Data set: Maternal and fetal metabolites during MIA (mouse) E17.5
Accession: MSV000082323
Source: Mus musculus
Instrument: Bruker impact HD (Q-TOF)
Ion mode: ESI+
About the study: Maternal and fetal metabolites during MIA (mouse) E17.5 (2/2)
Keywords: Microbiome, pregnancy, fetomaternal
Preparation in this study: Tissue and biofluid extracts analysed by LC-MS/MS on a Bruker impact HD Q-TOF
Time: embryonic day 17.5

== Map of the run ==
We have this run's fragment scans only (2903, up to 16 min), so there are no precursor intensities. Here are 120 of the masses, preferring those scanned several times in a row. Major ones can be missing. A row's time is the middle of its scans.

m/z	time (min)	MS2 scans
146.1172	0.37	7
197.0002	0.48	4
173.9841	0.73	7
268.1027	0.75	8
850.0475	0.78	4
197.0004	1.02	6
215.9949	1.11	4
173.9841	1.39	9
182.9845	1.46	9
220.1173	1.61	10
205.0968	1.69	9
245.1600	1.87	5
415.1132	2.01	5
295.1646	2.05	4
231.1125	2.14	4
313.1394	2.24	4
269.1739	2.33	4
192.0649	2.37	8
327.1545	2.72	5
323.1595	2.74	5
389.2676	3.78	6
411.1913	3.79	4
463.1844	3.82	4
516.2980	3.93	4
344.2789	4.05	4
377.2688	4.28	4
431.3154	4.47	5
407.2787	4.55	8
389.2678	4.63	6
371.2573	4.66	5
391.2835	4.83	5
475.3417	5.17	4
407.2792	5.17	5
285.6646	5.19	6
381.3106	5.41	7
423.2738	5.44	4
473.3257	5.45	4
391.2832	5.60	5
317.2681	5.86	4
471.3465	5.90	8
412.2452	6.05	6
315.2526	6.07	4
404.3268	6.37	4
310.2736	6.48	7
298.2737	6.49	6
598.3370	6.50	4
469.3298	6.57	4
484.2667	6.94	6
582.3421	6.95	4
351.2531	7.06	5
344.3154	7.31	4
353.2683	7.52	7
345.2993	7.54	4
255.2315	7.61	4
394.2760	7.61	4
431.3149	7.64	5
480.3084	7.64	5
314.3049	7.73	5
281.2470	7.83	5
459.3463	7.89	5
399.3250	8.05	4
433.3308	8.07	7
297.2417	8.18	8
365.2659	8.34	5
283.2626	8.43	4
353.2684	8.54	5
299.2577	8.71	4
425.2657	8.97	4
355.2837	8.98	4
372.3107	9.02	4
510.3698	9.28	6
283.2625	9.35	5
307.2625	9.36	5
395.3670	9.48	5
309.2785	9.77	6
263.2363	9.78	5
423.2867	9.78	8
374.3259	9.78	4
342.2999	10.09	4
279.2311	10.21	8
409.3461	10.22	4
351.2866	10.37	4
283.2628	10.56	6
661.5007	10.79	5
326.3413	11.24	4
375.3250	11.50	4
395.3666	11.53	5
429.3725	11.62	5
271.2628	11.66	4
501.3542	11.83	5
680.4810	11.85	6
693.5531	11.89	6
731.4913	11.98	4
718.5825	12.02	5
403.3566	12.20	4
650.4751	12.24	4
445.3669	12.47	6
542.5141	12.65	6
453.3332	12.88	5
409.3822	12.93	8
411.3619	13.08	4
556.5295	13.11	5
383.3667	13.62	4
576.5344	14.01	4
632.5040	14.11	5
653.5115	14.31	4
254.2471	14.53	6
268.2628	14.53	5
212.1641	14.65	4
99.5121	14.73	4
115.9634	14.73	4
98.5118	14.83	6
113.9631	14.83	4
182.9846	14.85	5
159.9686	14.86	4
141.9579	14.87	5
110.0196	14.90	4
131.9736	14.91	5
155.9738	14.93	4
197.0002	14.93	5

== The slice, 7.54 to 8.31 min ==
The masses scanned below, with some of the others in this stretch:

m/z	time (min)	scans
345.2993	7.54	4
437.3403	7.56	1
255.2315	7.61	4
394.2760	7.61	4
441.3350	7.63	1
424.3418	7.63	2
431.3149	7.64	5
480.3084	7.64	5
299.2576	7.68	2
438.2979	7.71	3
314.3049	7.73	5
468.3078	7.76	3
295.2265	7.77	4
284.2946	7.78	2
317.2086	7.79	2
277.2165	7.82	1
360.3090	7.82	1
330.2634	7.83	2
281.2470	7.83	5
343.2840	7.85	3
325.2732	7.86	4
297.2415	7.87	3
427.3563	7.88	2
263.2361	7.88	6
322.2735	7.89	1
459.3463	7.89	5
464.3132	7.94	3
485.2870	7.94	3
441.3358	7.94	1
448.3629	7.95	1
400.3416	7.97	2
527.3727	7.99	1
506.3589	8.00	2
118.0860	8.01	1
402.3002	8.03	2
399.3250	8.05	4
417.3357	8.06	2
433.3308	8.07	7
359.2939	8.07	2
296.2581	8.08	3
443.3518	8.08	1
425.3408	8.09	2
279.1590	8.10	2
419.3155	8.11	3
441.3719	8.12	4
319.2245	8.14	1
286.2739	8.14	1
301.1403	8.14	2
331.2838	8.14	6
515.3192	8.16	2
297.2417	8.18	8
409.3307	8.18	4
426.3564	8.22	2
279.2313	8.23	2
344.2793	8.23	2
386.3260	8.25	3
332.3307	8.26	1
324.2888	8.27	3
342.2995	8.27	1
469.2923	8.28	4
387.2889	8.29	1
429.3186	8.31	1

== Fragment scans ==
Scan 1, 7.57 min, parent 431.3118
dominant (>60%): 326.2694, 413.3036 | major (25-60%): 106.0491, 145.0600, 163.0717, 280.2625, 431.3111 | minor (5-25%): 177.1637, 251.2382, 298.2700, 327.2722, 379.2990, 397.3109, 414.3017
Best ion formula, uncertain: C22H43N2O6+. A better scan would help confirm this.

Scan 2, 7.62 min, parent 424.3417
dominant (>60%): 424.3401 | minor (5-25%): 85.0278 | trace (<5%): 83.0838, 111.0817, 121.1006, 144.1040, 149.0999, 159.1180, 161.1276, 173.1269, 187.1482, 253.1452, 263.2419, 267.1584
Composition C25H46NO4+; not identified further. Likely class: Fatty Acyls.

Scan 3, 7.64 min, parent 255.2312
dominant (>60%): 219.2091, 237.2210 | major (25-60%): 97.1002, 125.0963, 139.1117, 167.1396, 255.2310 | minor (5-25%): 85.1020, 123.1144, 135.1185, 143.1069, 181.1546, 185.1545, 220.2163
Precursor loses H2O to 237.2210, 2 H2O to 219.2091. Composition C16H31O2+; not identified further. A better scan would help confirm this.

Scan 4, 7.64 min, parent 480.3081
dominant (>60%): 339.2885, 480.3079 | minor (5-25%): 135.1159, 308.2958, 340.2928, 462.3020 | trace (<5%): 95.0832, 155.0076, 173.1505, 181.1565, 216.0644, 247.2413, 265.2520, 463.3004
[M+H]+ of LPE 18:1, C23H46NO7P (rule-based lipid annotation). Double-bond position and branching are not determined.

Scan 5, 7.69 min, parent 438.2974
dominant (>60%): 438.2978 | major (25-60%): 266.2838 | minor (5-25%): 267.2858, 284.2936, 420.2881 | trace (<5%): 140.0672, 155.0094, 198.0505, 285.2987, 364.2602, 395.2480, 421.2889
C21H45NO6P+; most likely C21H44NO6P as [M+H]+. No structure assigned. Likely class: Glycerophospholipids.

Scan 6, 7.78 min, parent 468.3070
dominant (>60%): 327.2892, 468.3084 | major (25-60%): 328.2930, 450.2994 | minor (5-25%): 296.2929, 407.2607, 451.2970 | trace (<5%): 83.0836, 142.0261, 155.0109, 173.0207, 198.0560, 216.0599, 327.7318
[M+H]+ of LPE 17:0, C22H46NO7P (rule-based lipid annotation).

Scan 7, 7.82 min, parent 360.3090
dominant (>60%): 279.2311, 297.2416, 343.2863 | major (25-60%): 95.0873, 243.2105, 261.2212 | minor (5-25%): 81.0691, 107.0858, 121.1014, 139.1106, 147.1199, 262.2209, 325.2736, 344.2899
C20H42NO4+; most likely C20H38O4 as [M+NH4]+. No structure assigned. Likely class: Fatty Acyls.

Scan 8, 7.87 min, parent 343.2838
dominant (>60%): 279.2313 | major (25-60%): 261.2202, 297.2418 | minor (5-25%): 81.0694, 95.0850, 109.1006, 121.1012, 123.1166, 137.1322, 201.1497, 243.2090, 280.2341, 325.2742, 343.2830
Peaks explained: 297.2418 C18H33O3+, 279.2313 C18H31O2+, 261.2202 C18H29O+, 123.1166 C9H15+, 95.0850 C7H11+, 81.0694 C6H9+. Composition C20H39O4+; not identified further. Likely class: Fatty Acyls.

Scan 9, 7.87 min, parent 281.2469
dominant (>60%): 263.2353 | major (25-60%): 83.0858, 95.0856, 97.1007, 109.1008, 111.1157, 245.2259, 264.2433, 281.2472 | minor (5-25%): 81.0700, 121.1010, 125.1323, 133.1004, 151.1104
Assigned product ions: 263.2353 C18H31O+, 245.2259 C18H29+, 111.1157 C8H15+. C18H33O2+; most likely C18H32O2 as [M+H]+. No structure assigned. Likely class: Fatty Acyls.

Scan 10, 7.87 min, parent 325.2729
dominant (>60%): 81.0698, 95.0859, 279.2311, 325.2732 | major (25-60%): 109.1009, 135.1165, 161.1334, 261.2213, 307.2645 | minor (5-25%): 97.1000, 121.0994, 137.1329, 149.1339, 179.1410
Composition C20H37O3+; not identified further. Likely class: Fatty Acyls.

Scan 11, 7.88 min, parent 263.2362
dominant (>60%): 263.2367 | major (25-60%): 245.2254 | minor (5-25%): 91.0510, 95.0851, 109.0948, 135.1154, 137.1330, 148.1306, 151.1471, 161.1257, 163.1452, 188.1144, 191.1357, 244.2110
Appears at about the same time as scan 9, and the two masses fit one molecule, C18H32O2, as [M+H]+ there and [M+H-H2O]+ here. That would make the ion C18H31O+.

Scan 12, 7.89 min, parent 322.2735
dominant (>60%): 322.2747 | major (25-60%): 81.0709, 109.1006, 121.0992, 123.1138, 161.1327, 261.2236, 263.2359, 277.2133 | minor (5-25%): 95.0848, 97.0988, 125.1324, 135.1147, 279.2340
Fragments with one fitting formula: 125.1324 C9H17+, 109.1006 C8H13+, 95.0848 C7H11+.

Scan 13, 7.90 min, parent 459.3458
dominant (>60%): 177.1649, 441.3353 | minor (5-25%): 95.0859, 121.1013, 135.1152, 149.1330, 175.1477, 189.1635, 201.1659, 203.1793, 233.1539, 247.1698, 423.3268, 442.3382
Precursor loses H2O to 441.3353. Composition C29H47O4+; not identified further. A better scan would help confirm this.

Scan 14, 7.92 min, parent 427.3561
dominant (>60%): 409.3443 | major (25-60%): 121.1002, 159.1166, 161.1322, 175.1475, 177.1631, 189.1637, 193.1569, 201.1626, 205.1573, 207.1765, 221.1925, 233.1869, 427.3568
Precursor loses H2O to 409.3443. C29H47O2+; most likely C29H46O2 as [M+H]+. No structure assigned. Likely class: Prenol lipids.

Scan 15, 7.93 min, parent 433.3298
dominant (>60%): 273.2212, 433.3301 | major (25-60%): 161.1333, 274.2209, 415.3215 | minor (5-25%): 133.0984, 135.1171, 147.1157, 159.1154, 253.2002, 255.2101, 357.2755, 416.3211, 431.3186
Best ion formula, uncertain: C27H45O4+. A better scan would help confirm this.
Chance of each structure for C27H44O4 [M+H]+:
- 18% Calcitetrol, C=C1C(=CC=C2CCCC3(C)C2CCC3C(C)CCC(O)C(C)(C)O)CC(O)CC1O
- 7% CC1COC(C2(O)OC3CC4C5CCC6CC(O)CCC6(C)C5CCC4(C)C3C2C)C1
- 3% CC1COC2(OC3CC4C5CCC6CC(O)CCC6(C)C5CCC4(C)C3C2C)C1CO
- 72% not listed

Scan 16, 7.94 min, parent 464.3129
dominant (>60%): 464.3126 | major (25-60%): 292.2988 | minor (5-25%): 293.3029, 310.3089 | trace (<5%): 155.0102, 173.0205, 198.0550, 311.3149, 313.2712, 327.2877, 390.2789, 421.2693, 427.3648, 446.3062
Level 3: C23H46NO6P | [M+H]+ | LPE O-18:2 or isomer. Belongs to ether lysophosphatidylethanolamine.

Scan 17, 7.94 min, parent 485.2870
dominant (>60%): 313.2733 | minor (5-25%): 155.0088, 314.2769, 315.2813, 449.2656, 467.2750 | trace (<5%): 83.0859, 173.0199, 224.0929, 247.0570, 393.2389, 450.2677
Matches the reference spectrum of LPG 16:0: C22H45O9P, ion [M+H]+. The spectrum gives chain length, not branching or attachment site. Class: lysophosphatidylglycerol.

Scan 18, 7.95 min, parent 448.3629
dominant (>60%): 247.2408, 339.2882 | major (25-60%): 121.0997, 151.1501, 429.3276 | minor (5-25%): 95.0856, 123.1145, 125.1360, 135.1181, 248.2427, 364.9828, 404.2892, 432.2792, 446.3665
Best ion formula, uncertain: C24H50NO6+. Much of the strong signal is not assigned to this ion.

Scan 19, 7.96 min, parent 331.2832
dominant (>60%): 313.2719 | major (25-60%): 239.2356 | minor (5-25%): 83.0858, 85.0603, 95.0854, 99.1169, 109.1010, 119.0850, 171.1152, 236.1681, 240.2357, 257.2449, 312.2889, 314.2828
Precursor loses H2O to 313.2719. C19H39O4+; most likely C19H38O4 as [M+H]+. No structure assigned.

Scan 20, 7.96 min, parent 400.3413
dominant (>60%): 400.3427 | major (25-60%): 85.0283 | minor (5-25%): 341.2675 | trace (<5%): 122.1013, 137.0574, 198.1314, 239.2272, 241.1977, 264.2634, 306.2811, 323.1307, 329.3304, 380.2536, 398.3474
Fragment formulas: 341.2675 C20H37O4+, 85.0283 C4H5O2+. Composition C23H46NO4+; not identified further. Likely class: Fatty Acyls.

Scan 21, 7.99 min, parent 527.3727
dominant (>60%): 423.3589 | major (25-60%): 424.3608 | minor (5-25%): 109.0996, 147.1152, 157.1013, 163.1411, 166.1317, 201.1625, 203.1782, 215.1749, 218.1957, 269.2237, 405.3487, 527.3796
Assigned product ions: 423.3589 C30H47O+, 203.1782 C15H23+, 201.1625 C15H21+. Composition C33H51O5+; not identified further.
Chance of each structure for C33H50O5 [M+H]+:
- 20% CC1(C)CCC2(COC(=O)CC(=O)O)CCC3(C)C(=CCC4C5(C)CCC(=O)C(C)(C)C5CCC43C)C2C1
- 80% not listed

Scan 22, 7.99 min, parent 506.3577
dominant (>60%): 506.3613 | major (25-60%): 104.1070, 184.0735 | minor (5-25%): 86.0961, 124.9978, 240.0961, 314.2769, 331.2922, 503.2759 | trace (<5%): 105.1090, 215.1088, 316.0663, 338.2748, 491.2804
A weak lead: LPC 18:0, C26H54NO7P, [M+H-H2O]+.

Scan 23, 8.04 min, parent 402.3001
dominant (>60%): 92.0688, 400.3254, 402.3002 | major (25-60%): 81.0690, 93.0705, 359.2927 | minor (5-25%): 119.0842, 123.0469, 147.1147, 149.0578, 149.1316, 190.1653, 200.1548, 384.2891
Precursor loses H2O to 384.2891, HNCO to 359.2927. Peaks explained: 384.2891 C25H38NO2+, 359.2927 C24H39O2+, 149.1316 C11H17+, 119.0842 C9H11+, 93.0705 C7H9+, 81.0690 C6H9+. C25H40NO3+; most likely C25H39NO3 as [M+H]+. No structure assigned.

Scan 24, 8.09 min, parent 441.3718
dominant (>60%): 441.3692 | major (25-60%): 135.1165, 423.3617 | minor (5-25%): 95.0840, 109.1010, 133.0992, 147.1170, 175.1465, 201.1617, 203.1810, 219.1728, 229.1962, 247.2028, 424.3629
Composition C30H49O2+; not identified further. Likely class: Prenol lipids.

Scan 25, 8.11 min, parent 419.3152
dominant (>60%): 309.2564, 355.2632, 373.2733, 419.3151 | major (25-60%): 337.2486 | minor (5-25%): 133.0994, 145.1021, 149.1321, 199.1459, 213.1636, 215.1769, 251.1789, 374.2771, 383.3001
Precursor loses C2H6O to 373.2733. Formula candidates: C26H43O4+ 0.62. Assuming C26H43O4+: peaks explained: 373.2733 C24H37O3+, 355.2632 C24H35O2+, 309.2564 C23H33+.

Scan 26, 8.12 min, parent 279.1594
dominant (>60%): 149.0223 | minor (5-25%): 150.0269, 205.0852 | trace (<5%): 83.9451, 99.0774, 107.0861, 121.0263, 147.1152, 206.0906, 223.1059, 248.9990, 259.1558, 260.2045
Peaks explained: 205.0852 C12H13O3+, 149.0223 C8H5O3+. C16H23O4+; most likely C16H22O4 as [M+H]+. No structure assigned. Likely class: Benzene and substituted derivatives.
Chance of each structure for C16H22O4 [M+H]+:
- 26% Dibutyl phthalate, CCCCOC(=O)c1ccccc1C(=O)OCCCC
- 10% Butyl isobutyl phthalate, CCCCOC(=O)c1ccccc1C(=O)OCC(C)C
- 5% Diisobutyl phthalate, CC(C)COC(=O)c1ccccc1C(=O)OCC(C)C
- 4% Octyl hydrogen phthalate, CCCCCCCCOC(=O)c1ccccc1C(=O)O
- 55% not listed

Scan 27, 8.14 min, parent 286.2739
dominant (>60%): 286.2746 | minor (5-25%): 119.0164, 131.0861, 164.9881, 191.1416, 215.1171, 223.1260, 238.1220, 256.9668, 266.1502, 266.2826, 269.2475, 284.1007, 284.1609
Precursor loses NH3 to 269.2475. Best ion formula, uncertain: C17H36NO2+.

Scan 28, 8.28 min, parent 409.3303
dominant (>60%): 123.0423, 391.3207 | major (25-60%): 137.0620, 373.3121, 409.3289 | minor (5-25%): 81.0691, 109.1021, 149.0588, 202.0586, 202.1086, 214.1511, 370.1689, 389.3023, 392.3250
Fragments: 391.3207 C25H43O3+, 149.0588 C9H9O2+, 81.0691 C6H9+. C25H45O4+; most likely C25H44O4 as [M+H]+. No structure assigned.

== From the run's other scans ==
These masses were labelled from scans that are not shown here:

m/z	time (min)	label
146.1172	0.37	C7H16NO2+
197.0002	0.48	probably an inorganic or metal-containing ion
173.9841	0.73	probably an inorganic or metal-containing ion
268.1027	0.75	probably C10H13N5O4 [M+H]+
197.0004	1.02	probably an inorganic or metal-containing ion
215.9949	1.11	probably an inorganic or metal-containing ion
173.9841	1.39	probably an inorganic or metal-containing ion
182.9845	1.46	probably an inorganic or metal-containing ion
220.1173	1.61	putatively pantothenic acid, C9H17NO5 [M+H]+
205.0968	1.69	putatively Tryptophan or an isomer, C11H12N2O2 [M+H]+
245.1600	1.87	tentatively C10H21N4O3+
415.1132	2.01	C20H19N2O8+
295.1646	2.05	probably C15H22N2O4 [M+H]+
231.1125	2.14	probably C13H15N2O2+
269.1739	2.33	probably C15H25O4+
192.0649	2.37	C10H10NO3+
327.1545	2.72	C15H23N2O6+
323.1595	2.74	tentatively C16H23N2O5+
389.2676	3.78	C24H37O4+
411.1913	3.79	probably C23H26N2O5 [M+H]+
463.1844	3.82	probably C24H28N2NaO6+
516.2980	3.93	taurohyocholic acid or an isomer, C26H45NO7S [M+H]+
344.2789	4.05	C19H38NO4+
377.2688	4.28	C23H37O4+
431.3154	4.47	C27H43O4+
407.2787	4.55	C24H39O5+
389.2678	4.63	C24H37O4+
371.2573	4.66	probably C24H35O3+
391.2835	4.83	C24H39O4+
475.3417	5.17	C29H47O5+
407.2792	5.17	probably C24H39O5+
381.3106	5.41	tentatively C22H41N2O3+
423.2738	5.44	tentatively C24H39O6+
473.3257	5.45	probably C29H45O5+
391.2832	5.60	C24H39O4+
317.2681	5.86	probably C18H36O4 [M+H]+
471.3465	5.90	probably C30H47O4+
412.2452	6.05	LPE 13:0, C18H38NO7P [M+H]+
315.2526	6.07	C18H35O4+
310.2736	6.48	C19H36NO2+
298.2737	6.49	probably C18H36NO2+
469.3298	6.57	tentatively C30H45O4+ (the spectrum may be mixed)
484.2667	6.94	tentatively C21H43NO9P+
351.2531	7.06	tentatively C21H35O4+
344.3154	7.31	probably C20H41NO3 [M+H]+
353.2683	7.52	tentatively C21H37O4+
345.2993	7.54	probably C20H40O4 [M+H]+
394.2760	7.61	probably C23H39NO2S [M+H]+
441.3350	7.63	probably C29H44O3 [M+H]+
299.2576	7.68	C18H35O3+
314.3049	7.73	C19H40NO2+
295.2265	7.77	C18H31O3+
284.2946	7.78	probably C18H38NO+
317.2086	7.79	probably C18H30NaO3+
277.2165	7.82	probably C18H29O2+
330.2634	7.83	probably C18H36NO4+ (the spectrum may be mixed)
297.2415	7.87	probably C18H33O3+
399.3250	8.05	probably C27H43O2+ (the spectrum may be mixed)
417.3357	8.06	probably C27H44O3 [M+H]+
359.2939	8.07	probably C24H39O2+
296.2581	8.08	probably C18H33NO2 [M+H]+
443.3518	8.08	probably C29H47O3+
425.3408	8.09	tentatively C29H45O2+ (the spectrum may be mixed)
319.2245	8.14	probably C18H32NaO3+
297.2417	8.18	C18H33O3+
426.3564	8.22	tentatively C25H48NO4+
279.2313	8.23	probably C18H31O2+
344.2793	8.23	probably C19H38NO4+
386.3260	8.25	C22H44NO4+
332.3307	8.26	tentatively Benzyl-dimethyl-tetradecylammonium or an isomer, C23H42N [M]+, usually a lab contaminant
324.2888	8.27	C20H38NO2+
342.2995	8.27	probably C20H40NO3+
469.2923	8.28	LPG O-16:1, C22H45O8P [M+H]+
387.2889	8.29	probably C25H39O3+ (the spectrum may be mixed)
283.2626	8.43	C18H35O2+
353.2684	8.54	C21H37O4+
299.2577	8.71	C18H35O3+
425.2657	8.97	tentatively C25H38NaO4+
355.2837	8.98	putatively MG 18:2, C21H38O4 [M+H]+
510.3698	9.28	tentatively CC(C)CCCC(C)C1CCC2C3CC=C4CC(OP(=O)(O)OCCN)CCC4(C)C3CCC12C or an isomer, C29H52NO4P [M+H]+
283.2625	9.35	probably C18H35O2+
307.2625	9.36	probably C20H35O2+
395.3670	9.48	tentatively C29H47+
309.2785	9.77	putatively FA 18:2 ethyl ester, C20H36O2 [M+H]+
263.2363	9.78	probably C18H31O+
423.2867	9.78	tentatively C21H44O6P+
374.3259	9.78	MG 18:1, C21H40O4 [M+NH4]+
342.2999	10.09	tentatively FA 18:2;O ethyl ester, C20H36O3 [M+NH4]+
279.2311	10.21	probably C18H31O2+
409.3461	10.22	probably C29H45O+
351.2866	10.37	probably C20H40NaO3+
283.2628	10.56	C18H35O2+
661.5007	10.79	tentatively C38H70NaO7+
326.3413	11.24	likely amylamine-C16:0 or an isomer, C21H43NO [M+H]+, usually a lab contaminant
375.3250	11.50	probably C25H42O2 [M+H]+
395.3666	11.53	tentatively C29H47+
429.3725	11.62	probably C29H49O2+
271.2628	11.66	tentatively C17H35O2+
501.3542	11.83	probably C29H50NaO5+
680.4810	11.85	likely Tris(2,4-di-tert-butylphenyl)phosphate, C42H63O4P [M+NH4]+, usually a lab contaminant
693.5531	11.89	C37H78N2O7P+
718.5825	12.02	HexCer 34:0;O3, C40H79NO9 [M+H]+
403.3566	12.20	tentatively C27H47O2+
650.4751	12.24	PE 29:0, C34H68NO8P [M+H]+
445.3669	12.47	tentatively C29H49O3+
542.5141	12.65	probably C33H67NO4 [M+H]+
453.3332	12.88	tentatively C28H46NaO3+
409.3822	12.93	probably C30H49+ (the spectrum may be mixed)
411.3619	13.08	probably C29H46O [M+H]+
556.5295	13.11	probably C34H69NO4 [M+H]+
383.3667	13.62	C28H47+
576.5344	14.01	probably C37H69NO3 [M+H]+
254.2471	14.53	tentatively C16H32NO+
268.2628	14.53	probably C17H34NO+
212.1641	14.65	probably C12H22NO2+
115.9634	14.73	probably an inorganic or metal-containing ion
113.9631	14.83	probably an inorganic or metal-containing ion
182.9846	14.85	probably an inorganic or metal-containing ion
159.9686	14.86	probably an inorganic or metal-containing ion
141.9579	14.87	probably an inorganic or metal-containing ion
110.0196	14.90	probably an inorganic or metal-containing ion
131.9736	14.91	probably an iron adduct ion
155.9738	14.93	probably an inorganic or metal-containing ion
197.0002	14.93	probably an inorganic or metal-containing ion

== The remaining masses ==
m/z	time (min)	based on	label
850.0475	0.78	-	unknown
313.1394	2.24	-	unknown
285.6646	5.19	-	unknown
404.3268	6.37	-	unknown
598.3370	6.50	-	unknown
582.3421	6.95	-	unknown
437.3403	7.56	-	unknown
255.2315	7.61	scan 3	probably C16H31O2+
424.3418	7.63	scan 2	C25H46NO4+
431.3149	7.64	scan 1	tentatively C22H43N2O6+
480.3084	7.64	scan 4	LPE 18:1, C23H46NO7P [M+H]+
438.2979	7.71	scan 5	probably C21H44NO6P [M+H]+
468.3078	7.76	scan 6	LPE 17:0, C22H46NO7P [M+H]+
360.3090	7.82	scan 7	probably C20H38O4 [M+NH4]+
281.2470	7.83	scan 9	probably C18H32O2 [M+H]+
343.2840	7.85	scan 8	C20H39O4+
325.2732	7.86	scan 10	C20H37O3+
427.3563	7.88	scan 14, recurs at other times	probably C29H46O2 [M+H]+ (perhaps background, or a peak's tail)
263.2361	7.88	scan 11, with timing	probably [M+H-H2O]+ of the molecule that gives 281.2470 (C18H32O2)
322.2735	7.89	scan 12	unknown
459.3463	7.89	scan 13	probably C29H47O4+
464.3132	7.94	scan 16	tentatively LPE O-18:2 or an isomer, C23H46NO6P [M+H]+
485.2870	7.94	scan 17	putatively LPG 16:0, C22H45O9P [M+H]+
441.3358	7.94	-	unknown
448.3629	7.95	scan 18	tentatively C24H50NO6+ (the spectrum may be mixed)
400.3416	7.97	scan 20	C23H46NO4+
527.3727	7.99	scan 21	C33H51O5+
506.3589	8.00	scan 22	tentatively LPC 18:0, C26H54NO7P [M+H-H2O]+
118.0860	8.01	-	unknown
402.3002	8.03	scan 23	probably C25H39NO3 [M+H]+
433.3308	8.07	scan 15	tentatively C27H45O4+
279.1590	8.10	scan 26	probably C16H22O4 [M+H]+
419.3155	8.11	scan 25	unknown
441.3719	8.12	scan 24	C30H49O2+
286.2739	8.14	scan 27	tentatively C17H36NO2+
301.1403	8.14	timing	probably [M+Na]+ of the molecule that gives 279.1590 (C16H22O4)
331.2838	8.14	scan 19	probably C19H38O4 [M+H]+
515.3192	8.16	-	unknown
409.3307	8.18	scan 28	probably C25H44O4 [M+H]+
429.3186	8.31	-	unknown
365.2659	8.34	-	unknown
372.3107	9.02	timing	probably [M+NH4]+ of the molecule that gives 355.2837 (putatively MG 18:2)
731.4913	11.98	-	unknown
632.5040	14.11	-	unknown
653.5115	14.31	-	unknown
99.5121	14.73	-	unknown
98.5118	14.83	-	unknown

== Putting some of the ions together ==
- At 7.83 min, 2 masses probably come from one molecule, C18H32O2: 281.2470 [M+H]+ and 263.2361 [M+H-H2O]+.
- At 8.10 min, 2 masses probably come from one molecule, C16H22O4: 279.1590 [M+H]+ and 301.1403 [M+Na]+.
- At 8.98 min, 2 masses probably come from one molecule, putatively MG 18:2 (C21H38O4): 355.2837 [M+H]+ and 372.3107 [M+NH4]+.